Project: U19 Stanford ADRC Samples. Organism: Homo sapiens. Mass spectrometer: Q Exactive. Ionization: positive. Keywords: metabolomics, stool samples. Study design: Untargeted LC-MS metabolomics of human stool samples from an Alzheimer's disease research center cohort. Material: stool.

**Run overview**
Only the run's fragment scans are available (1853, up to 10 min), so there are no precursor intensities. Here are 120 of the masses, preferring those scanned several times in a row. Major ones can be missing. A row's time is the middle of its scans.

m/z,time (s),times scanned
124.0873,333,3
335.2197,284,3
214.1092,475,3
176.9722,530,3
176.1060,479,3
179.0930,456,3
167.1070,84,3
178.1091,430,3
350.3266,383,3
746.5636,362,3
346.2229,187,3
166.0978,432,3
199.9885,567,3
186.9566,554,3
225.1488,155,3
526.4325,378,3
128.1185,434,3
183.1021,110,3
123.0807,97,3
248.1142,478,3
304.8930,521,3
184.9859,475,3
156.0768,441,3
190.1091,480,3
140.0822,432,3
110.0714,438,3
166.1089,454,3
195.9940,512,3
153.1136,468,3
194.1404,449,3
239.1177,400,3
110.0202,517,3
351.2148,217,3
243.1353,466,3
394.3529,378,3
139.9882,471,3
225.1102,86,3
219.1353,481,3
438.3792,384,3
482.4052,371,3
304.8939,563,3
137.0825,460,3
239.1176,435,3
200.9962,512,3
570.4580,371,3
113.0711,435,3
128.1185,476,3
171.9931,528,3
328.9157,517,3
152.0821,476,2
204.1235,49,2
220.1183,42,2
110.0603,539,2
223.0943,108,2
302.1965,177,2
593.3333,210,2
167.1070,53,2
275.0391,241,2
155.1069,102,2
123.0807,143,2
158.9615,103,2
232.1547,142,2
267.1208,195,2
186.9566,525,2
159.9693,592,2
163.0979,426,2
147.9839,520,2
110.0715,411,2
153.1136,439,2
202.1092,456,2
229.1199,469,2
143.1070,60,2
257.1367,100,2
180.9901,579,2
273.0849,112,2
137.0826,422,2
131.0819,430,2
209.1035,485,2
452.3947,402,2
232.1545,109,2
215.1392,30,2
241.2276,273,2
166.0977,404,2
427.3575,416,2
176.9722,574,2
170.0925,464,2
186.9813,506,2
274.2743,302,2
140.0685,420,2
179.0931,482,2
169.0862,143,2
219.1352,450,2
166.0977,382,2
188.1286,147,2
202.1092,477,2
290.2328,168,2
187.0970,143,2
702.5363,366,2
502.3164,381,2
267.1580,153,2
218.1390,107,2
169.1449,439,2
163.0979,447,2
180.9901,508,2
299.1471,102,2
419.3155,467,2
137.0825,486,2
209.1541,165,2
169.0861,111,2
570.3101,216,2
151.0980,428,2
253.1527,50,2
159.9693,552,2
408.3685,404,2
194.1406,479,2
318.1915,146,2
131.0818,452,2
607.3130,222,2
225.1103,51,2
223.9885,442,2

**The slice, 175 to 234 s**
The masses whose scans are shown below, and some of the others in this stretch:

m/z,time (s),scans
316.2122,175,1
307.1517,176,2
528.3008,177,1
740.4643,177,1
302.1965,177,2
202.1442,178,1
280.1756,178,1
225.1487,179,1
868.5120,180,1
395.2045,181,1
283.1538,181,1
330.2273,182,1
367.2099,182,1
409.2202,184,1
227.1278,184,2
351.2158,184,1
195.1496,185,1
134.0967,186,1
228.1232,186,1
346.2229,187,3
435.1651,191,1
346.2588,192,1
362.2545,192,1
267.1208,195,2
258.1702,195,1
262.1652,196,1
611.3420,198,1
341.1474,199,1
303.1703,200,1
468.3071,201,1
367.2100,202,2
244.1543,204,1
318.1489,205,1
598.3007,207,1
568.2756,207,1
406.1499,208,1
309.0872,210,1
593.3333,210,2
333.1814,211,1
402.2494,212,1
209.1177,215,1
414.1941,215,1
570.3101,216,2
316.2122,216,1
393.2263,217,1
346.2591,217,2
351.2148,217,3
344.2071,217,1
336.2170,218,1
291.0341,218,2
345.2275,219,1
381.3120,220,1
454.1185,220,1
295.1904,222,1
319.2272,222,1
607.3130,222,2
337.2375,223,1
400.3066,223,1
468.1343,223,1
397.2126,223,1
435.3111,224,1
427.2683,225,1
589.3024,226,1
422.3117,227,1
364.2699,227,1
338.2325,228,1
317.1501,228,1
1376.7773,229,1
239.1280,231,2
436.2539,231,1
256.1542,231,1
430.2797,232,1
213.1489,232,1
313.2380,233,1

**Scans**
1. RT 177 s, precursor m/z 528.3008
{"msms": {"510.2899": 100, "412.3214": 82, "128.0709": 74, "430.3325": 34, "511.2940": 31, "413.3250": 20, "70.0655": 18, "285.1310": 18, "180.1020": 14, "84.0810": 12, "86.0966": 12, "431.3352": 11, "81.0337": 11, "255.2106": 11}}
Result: Tentative composition C27H46NO7S+.
Annotated peaks: 70.0655 = C4H8N+; 81.0337 = C5H5O+; 84.0810 = C5H10N+; 86.0966 = C5H12N+; 128.0709 = C6H10NO2+; 180.1020 = C10H14NO2+; 255.2106 = C19H27+; 285.1310 = C18H21OS+; 430.3325 = C27H44NO3+ (loss of H2O4S); 510.2899 = C27H44NO6S+ (loss of H2O)

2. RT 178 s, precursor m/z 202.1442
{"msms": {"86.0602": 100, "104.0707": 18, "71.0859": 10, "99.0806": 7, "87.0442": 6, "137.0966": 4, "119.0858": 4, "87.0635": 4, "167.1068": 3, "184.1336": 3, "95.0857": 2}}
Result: Tentative: GABA-C6:0 (C10H19NO3, [M+H]+), CCCCCC(=O)NCCCC(=O)O, or a close isomer.
Annotated peaks: 86.0602 = C4H8NO+; 87.0442 = C4H7O2+; 99.0806 = C6H11O+; 104.0707 = C4H10NO2+ (loss of C6H10O)

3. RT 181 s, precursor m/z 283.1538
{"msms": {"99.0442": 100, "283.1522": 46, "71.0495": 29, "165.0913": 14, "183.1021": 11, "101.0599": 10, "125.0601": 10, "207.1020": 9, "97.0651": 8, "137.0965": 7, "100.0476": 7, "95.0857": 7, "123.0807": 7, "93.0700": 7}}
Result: Composition C15H23O5+; not identified further.
Annotated peaks: 71.0495 = C4H7O+; 93.0700 = C7H9+; 95.0857 = C7H11+; 97.0651 = C6H9O+; 99.0442 = C5H7O2+; 101.0599 = C5H9O2+; 123.0807 = C8H11O+; 125.0601 = C7H9O2+; 137.0965 = C9H13O+; 165.0913 = C10H13O2+; 183.1021 = C10H15O3+; 207.1020 = C12H15O3+ (loss of C3H8O2); 283.1522 = C15H23O5+ precursor

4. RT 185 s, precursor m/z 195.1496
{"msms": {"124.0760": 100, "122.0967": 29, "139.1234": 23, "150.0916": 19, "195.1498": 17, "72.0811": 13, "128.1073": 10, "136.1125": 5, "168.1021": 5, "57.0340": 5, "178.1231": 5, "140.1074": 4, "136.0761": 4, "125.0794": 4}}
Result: Tentative composition C11H19N2O+.
Annotated peaks: 57.0340 = C3H5O+; 72.0811 = C4H10N+; 122.0967 = C8H12N+ (loss of C3H7NO); 124.0760 = C7H10NO+ (loss of C4H9N); 128.1073 = C7H14NO+ (loss of C4H5N); 136.0761 = C8H10NO+ (loss of C3H9N); 136.1125 = C9H14N+ (loss of C2H5NO); 139.1234 = C8H15N2+ (loss of C3H4O); 140.1074 = C8H14NO+ (loss of C3H5N); 150.0916 = C9H12NO+ (loss of C2H7N); 178.1231 = C11H16NO+ (loss of NH3); 195.1498 = C11H19N2O+ precursor

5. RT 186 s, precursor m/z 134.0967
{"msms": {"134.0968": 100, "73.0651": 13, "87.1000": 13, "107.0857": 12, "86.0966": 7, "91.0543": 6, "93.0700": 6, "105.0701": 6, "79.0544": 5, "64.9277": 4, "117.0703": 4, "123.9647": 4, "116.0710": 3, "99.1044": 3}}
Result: Composition C9H12N+; not identified further.

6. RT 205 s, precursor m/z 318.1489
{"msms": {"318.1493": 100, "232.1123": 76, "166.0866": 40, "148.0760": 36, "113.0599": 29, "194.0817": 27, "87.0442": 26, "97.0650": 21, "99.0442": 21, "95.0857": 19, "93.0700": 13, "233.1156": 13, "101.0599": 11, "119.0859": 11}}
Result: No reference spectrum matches. Formula candidates: C21H20NO2+, score 0.48; C13H24N3O4S+, score 0.33. Small ions: 119.0859 C9H11+, 113.0599 C6H9O2+, 101.0599 C5H9O2+, 99.0442 C5H7O2+, 97.0650 C6H9O+, 95.0857 C7H11+, 93.0700 C7H9+, 87.0442 C4H7O2+.

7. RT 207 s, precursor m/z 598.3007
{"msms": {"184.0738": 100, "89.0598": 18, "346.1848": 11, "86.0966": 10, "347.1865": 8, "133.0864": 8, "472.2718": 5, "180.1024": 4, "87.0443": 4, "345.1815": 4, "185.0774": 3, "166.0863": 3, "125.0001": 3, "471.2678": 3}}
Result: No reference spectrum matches. Formula: undetermined. Small ions: 133.0864 C6H13O3+, 89.0598 C4H9O2+, 86.0966 C5H12N+.

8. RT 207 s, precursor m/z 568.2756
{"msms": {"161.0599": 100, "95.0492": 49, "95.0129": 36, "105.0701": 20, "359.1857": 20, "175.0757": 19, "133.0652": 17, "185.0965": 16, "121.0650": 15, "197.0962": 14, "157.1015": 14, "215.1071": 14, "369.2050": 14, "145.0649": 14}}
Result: Ion C28H42NO11+, likely [M+NH4]+ of C28H38O11; structure open.
Annotated peaks: 95.0129 = C5H3O2+; 95.0492 = C6H7O+; 105.0701 = C8H9+; 121.0650 = C8H9O+; 133.0652 = C9H9O+; 145.0649 = C10H9O+; 157.1015 = C12H13+; 161.0599 = C10H9O2+; 175.0757 = C11H11O2+; 185.0965 = C13H13O+; 197.0962 = C14H13O+; 215.1071 = C14H15O2+; 359.1857 = C21H27O5+

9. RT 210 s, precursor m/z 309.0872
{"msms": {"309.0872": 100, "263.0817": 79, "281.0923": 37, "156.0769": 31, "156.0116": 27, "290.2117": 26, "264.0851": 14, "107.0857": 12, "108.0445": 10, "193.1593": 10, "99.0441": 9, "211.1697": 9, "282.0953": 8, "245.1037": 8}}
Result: Ion C17H13N2O4+, likely [M+H]+ of C17H12N2O4; structure open.

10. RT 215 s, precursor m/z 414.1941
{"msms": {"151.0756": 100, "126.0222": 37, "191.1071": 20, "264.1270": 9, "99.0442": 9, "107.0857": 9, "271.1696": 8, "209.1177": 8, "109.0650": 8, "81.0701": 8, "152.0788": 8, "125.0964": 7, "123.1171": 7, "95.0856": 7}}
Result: Ion C20H32NO6S+, likely [M+H]+ of C20H31NO6S; structure open.
Candidates for C20H31NO6S [M+H]+, with the chance of each: Cc1c(O)cc2c(c1C)OC(C)(CCCC(C)C(=O)NCCS(=O)(=O)O)CC2 (in silico), p=19%; other, p=81%
Annotated peaks: 81.0701 = C6H9+; 95.0856 = C7H11+; 99.0442 = C5H7O2+; 107.0857 = C8H11+; 109.0650 = C7H9O+; 123.1171 = C9H15+; 125.0964 = C8H13O+; 126.0222 = C2H8NO3S+; 151.0756 = C9H11O2+; 191.1071 = C12H15O2+; 209.1177 = C12H17O3+; 264.1270 = C11H22NO4S+; 271.1696 = C18H23O2+

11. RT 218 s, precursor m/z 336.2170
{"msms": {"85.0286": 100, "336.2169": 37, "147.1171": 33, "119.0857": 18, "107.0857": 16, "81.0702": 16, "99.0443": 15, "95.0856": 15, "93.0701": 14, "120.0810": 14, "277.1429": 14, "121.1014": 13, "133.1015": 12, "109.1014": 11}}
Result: Composition C19H30NO4+; not identified further.
Annotated peaks: 81.0702 = C6H9+; 85.0286 = C4H5O2+; 93.0701 = C7H9+; 95.0856 = C7H11+; 99.0443 = C5H7O2+; 107.0857 = C8H11+; 109.1014 = C8H13+; 119.0857 = C9H11+; 120.0810 = C8H10N+; 121.1014 = C9H13+; 133.1015 = C10H13+; 147.1171 = C11H15+; 277.1429 = C16H21O4+ (loss of C3H9N); 336.2169 = C19H30NO4+ precursor

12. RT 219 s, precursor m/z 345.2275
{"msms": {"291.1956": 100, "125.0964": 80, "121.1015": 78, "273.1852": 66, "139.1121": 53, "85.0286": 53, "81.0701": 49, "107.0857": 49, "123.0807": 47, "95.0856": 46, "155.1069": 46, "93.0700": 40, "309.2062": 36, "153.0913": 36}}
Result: Composition C18H33O6+; not identified further.
Annotated peaks: 81.0701 = C6H9+; 85.0286 = C4H5O2+; 93.0700 = C7H9+; 95.0856 = C7H11+; 107.0857 = C8H11+; 121.1015 = C9H13+; 123.0807 = C8H11O+; 125.0964 = C8H13O+; 139.1121 = C9H15O+; 153.0913 = C9H13O2+; 155.1069 = C9H15O2+; 273.1852 = C18H25O2+; 291.1956 = C18H27O3+ (loss of 3 H2O); 309.2062 = C18H29O4+ (loss of 2 H2O)

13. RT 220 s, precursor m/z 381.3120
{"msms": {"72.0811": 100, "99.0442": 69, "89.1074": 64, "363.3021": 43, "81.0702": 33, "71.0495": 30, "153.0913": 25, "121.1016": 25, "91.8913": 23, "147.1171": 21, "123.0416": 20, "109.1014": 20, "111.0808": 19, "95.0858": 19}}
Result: Tentative composition C22H41N2O3+.
Annotated peaks: 71.0495 = C4H7O+; 72.0811 = C4H10N+; 81.0702 = C6H9+; 89.1074 = C4H13N2+; 95.0858 = C7H11+; 99.0442 = C5H7O2+; 109.1014 = C8H13+; 111.0808 = C7H11O+; 121.1016 = C9H13+; 147.1171 = C11H15+; 153.0913 = C9H13O2+; 363.3021 = C22H39N2O2+ (loss of H2O)

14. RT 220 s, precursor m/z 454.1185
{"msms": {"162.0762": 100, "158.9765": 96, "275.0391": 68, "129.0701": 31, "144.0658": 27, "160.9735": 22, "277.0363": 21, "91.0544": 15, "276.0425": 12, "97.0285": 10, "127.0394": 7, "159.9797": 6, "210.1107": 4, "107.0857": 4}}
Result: Ion C22H26Cl2NO5+, likely [M+H]+ of C22H25Cl2NO5; structure open.
Candidates for C22H25Cl2NO5 [M+H]+, with the chance of each: OCC1OC(NC2CCC(c3ccc(Cl)c(Cl)c3)c3ccccc32)C(O)C(O)C1O, p=11%; O=C(CNC1CCC(c2ccc(Cl)c(Cl)c2)c2ccccc21)C(O)C(O)C(O)CO (in silico), p=4%; other, p=85%
Annotated peaks: 91.0544 = C7H7+; 97.0285 = C5H5O2+; 107.0857 = C8H11+; 127.0394 = C6H7O3+; 129.0701 = C10H9+; 144.0658 = C6H10NO3+; 158.9765 = C7H5Cl2+; 162.0762 = C6H12NO4+; 275.0391 = C16H13Cl2+

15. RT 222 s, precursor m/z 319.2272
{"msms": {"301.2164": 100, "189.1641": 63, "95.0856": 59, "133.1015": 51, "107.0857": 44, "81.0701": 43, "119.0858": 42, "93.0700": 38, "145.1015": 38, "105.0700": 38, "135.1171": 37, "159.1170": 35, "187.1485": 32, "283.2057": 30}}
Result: Composition C20H31O3+; not identified further.
Annotated peaks: 81.0701 = C6H9+; 93.0700 = C7H9+; 95.0856 = C7H11+; 105.0700 = C8H9+; 107.0857 = C8H11+; 119.0858 = C9H11+; 133.1015 = C10H13+; 135.1171 = C10H15+; 145.1015 = C11H13+; 159.1170 = C12H15+; 187.1485 = C14H19+; 189.1641 = C14H21+; 283.2057 = C20H27O+ (loss of 2 H2O); 301.2164 = C20H29O2+ (loss of H2O)

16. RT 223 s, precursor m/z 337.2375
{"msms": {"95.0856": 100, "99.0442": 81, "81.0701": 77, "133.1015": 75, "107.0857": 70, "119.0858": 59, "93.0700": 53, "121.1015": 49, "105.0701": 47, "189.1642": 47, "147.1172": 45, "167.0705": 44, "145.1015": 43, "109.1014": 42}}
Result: Composition C20H33O4+; not identified further.
Annotated peaks: 81.0701 = C6H9+; 93.0700 = C7H9+; 95.0856 = C7H11+; 99.0442 = C5H7O2+; 105.0701 = C8H9+; 107.0857 = C8H11+; 109.1014 = C8H13+; 119.0858 = C9H11+; 121.1015 = C9H13+; 133.1015 = C10H13+; 145.1015 = C11H13+; 147.1172 = C11H15+; 167.0705 = C9H11O3+; 189.1642 = C14H21+

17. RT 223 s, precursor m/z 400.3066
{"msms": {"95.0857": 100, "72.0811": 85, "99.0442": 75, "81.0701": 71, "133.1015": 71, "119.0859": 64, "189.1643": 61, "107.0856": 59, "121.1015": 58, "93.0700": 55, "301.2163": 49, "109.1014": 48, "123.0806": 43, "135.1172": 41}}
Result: Tentative composition C22H42NO5+.
Annotated peaks: 72.0811 = C4H10N+; 81.0701 = C6H9+; 93.0700 = C7H9+; 95.0857 = C7H11+; 99.0442 = C5H7O2+; 107.0856 = C8H11+; 109.1014 = C8H13+; 119.0859 = C9H11+; 121.1015 = C9H13+; 123.0806 = C8H11O+; 133.1015 = C10H13+; 135.1172 = C10H15+; 189.1643 = C14H21+; 301.2163 = C20H29O2+

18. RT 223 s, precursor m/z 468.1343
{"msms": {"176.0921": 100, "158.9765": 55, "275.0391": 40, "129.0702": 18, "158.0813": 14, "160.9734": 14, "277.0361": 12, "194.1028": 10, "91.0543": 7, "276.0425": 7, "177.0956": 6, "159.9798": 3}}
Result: Ion C23H28Cl2NO5+, likely [M+H]+ of C23H27Cl2NO5; structure open.
Annotated peaks: 91.0543 = C7H7+; 129.0702 = C10H9+; 158.0813 = C7H12NO3+; 158.9765 = C7H5Cl2+; 176.0921 = C7H14NO4+; 194.1028 = C7H16NO5+; 275.0391 = C16H13Cl2+

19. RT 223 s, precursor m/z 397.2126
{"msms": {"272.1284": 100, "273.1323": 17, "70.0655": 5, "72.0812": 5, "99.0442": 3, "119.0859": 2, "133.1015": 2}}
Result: Composition C23H29N2O4+; not identified further.
Annotated peaks: 70.0655 = C4H8N+; 72.0812 = C4H10N+; 272.1284 = C16H18NO3+

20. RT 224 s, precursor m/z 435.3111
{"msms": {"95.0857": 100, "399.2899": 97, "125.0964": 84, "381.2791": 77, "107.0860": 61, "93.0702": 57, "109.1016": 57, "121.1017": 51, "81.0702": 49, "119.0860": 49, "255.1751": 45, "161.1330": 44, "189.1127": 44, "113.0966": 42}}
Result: Composition C26H43O5+; not identified further.
Annotated peaks: 81.0702 = C6H9+; 93.0702 = C7H9+; 95.0857 = C7H11+; 107.0860 = C8H11+; 109.1016 = C8H13+; 113.0966 = C7H13O+; 119.0860 = C9H11+; 121.1017 = C9H13+; 125.0964 = C8H13O+; 161.1330 = C12H17+; 189.1127 = C9H17O4+; 381.2791 = C26H37O2+ (loss of 3 H2O); 399.2899 = C26H39O3+ (loss of 2 H2O)

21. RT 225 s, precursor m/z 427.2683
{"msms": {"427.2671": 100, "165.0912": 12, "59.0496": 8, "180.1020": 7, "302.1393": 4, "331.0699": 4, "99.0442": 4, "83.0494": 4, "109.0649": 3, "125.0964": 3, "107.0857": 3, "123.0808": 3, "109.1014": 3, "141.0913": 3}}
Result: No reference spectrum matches. Formula: undetermined. Small ions: 141.0913 C8H13O2+, 125.0964 C8H13O+, 123.0808 C8H11O+, 109.1014 C8H13+, 109.0649 C7H9O+, 107.0857 C8H11+, 99.0442 C5H7O2+, 83.0494 C5H7O+, 59.0496 C3H7O+.

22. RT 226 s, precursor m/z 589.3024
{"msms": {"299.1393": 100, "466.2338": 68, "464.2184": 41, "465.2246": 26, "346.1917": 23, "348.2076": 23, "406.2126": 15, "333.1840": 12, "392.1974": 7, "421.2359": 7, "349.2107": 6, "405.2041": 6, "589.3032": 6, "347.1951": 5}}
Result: Ion C33H41N4O6+, likely [M+H]+ of C33H40N4O6; structure open.
Annotated peaks: 299.1393 = C17H19N2O3+; 333.1840 = C21H23N3O+•; 346.1917 = C22H24N3O+; 348.2076 = C22H26N3O+; 392.1974 = C23H26N3O3+; 405.2041 = C21H29N2O6+; 406.2126 = C24H28N3O3+; 464.2184 = C26H30N3O5+; 466.2338 = C26H32N3O5+; 589.3032 = C33H41N4O6+ precursor

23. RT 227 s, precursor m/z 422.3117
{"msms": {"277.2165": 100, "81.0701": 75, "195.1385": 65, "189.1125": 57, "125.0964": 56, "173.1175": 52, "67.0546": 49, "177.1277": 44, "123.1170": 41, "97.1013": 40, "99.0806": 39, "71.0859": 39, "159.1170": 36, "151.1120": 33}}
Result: Likely the lipid MG 18:1;O3 (C21H40O7, [M+NH4]+).
Annotated peaks: 67.0546 = C5H7+; 71.0859 = C5H11+; 81.0701 = C6H9+; 97.1013 = C7H13+; 99.0806 = C6H11O+; 123.1170 = C9H15+; 125.0964 = C8H13O+; 151.1120 = C10H15O+; 159.1170 = C12H15+; 173.1175 = C9H17O3+; 177.1277 = C12H17O+; 189.1125 = C9H17O4+; 195.1385 = C12H19O2+; 277.2165 = C18H29O2+

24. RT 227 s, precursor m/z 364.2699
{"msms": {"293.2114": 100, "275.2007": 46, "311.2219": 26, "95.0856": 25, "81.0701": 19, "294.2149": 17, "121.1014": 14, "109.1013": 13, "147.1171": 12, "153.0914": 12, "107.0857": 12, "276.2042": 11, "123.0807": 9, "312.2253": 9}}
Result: Ion C18H38NO6+, likely [M+NH4]+ of C18H34O6; structure open.
Annotated peaks: 81.0701 = C6H9+; 95.0856 = C7H11+; 107.0857 = C8H11+; 109.1013 = C8H13+; 121.1014 = C9H13+; 123.0807 = C8H11O+; 147.1171 = C11H15+; 153.0914 = C9H13O2+; 275.2007 = C18H27O2+; 293.2114 = C18H29O3+; 311.2219 = C18H31O4+ (loss of 2 H2O + NH3)

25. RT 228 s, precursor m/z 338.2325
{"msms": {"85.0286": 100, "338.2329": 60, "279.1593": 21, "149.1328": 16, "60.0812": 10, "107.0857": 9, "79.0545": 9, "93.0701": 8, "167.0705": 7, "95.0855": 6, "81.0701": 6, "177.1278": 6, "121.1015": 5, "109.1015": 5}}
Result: [M+H]+ of CAR 12:3, C19H31NO4 (rule-based lipid annotation).
Annotated peaks: 60.0812 = C3H10N+; 79.0545 = C6H7+; 81.0701 = C6H9+; 85.0286 = C4H5O2+; 93.0701 = C7H9+; 95.0855 = C7H11+; 107.0857 = C8H11+; 109.1015 = C8H13+; 121.1015 = C9H13+; 149.1328 = C11H17+; 167.0705 = C9H11O3+; 177.1278 = C12H17O+; 279.1593 = C16H23O4+ (loss of C3H9N); 338.2329 = C19H32NO4+ precursor

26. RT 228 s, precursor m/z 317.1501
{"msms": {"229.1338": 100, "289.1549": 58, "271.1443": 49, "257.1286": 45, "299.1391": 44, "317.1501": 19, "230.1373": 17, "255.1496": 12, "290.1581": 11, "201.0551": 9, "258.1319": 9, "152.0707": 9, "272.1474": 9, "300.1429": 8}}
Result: Composition C17H21N2O4+; not identified further.
Annotated peaks: 152.0707 = C8H10NO2+; 201.0551 = C12H9O3+; 229.1338 = C14H17N2O+ (loss of C3H4O3); 255.1496 = C16H19N2O+ (loss of CH2O3); 257.1286 = C15H17N2O2+ (loss of C2H4O2); 271.1443 = C16H19N2O2+ (loss of CH2O2); 289.1549 = C16H21N2O3+ (loss of CO); 299.1391 = C17H19N2O3+ (loss of H2O); 317.1501 = C17H21N2O4+ precursor

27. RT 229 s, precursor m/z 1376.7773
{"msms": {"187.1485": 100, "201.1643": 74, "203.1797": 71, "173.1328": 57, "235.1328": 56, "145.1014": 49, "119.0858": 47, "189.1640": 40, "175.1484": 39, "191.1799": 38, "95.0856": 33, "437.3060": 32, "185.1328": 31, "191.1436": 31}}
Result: [M+NH4]+ of C72H110O24; a weak lead is Coreanoside F1, CC1CCC2(C(=O)OC3OC(CO)C(O)C(O)C3O)CCC3(C)C(=CCC4C5(C)CC(O)C(O)C(C)(C(=O)OC6C(O)CC7(C)C(CCC8(C)C7CC=C7C9C(C(=O)OC%10OC(CO)C(O)C(O)C%10O)(CCC(C)C9(C)O)CCC78C)C6(CO)C(=O)O)C5CCC43C)C2C1(C)O or something close to it. Likely class: Prenol lipids.
Annotated peaks: 95.0856 = C7H11+; 119.0858 = C9H11+; 145.1014 = C11H13+; 173.1328 = C13H17+; 175.1484 = C13H19+; 185.1328 = C14H17+; 187.1485 = C14H19+; 189.1640 = C14H21+; 191.1436 = C13H19O+; 191.1799 = C14H23+; 201.1643 = C15H21+; 203.1797 = C15H23+; 235.1328 = C14H19O3+; 437.3060 = C29H41O3+

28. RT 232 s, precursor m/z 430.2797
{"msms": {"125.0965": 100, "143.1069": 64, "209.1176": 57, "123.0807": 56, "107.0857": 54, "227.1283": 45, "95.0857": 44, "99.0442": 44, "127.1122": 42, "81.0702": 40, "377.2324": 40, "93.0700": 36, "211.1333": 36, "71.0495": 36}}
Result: Ion C22H40NO7+, likely [M+NH4]+ of C22H36O7; structure open.
Annotated peaks: 71.0495 = C4H7O+; 81.0702 = C6H9+; 93.0700 = C7H9+; 95.0857 = C7H11+; 99.0442 = C5H7O2+; 107.0857 = C8H11+; 123.0807 = C8H11O+; 125.0965 = C8H13O+; 127.1122 = C8H15O+; 143.1069 = C8H15O2+; 209.1176 = C12H17O3+; 211.1333 = C12H19O3+; 227.1283 = C12H19O4+; 377.2324 = C22H33O5+ (loss of 2 H2O + NH3)

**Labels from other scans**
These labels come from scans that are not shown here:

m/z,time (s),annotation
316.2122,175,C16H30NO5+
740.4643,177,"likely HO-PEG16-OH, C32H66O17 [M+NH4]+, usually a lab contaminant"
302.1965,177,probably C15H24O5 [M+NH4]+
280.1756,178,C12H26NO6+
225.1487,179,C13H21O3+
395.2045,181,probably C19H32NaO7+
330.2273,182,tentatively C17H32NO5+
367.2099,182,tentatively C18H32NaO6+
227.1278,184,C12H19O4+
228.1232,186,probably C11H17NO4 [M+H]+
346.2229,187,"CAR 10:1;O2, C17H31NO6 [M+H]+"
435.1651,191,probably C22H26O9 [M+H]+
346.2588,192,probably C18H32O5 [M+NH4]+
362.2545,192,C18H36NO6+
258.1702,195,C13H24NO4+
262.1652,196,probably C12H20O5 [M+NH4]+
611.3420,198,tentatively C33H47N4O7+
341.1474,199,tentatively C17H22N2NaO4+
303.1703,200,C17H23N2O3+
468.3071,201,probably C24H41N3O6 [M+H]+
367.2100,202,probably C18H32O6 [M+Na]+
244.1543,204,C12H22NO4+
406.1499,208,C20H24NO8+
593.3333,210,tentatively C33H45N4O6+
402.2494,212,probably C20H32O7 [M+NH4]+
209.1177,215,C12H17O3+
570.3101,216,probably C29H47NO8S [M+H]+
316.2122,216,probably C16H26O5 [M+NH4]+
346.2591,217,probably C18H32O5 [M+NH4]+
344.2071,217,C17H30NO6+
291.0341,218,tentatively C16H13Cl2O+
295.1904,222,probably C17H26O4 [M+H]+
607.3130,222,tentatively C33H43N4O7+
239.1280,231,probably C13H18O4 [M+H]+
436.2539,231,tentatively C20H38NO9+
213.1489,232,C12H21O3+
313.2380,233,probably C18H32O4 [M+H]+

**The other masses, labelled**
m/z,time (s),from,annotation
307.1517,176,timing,probably [M+Na]+ of the molecule that gives 302.1965 (C15H24O5)
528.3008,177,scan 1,tentatively C27H46NO7S+
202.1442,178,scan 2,"tentatively GABA-C6:0 or an isomer, C10H19NO3 [M+H]+"
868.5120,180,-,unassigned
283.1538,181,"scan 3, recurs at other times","C15H23O5+ (perhaps background, or a peak's tail)"
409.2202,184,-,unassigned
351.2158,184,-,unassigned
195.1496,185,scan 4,tentatively C11H19N2O+
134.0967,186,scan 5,probably C9H12N+
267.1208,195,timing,probably [M+Na]+ of the molecule that gives 262.1652 (C12H20O5)
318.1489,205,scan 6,unassigned
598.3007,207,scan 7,unassigned
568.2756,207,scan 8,probably C28H38O11 [M+NH4]+
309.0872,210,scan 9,probably C17H12N2O4 [M+H]+
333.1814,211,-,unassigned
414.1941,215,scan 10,probably C20H31NO6S [M+H]+
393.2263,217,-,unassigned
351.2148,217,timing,probably [M+Na]+ of the molecule that gives 346.2591 (C18H32O5)
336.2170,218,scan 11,C19H30NO4+
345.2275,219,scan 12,C18H33O6+
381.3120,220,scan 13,tentatively C22H41N2O3+
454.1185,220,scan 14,probably C22H25Cl2NO5 [M+H]+
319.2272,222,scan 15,C20H31O3+
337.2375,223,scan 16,C20H33O4+
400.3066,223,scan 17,tentatively C22H42NO5+
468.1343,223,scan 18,probably C23H27Cl2NO5 [M+H]+
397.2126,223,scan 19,C23H29N2O4+
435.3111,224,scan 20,C26H43O5+
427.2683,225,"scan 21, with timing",probably [M+Na]+ of the molecule that gives 422.3117 (likely MG 18:1;O3)
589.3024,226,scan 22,probably C33H40N4O6 [M+H]+
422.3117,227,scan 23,"likely MG 18:1;O3, C21H40O7 [M+NH4]+"
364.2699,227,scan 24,probably C18H34O6 [M+NH4]+
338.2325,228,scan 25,"CAR 12:3, C19H31NO4 [M+H]+"
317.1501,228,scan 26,C17H21N2O4+
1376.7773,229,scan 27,"tentatively Coreanoside F1 or an isomer, C72H110O24 [M+NH4]+"
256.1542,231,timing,probably [M+NH4]+ of the molecule that gives 239.1280 (C13H18O4)
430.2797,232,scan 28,probably C22H36O7 [M+NH4]+

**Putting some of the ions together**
- At 177 s, 2 masses probably come from one molecule, C15H24O5: 302.1965 [M+NH4]+ and 307.1517 [M+Na]+.
- At 196 s, 2 masses probably come from one molecule, C12H20O5: 262.1652 [M+NH4]+ and 267.1208 [M+Na]+.
- At 217 s, 2 masses probably come from one molecule, C18H32O5: 346.2591 [M+NH4]+ and 351.2148 [M+Na]+.
- At 227 s, 2 masses probably come from one molecule, likely MG 18:1;O3 (C21H40O7): 422.3117 [M+NH4]+ and 427.2683 [M+Na]+.
- At 231 s, 2 masses probably come from one molecule, C13H18O4: 239.1280 [M+H]+ and 256.1542 [M+NH4]+.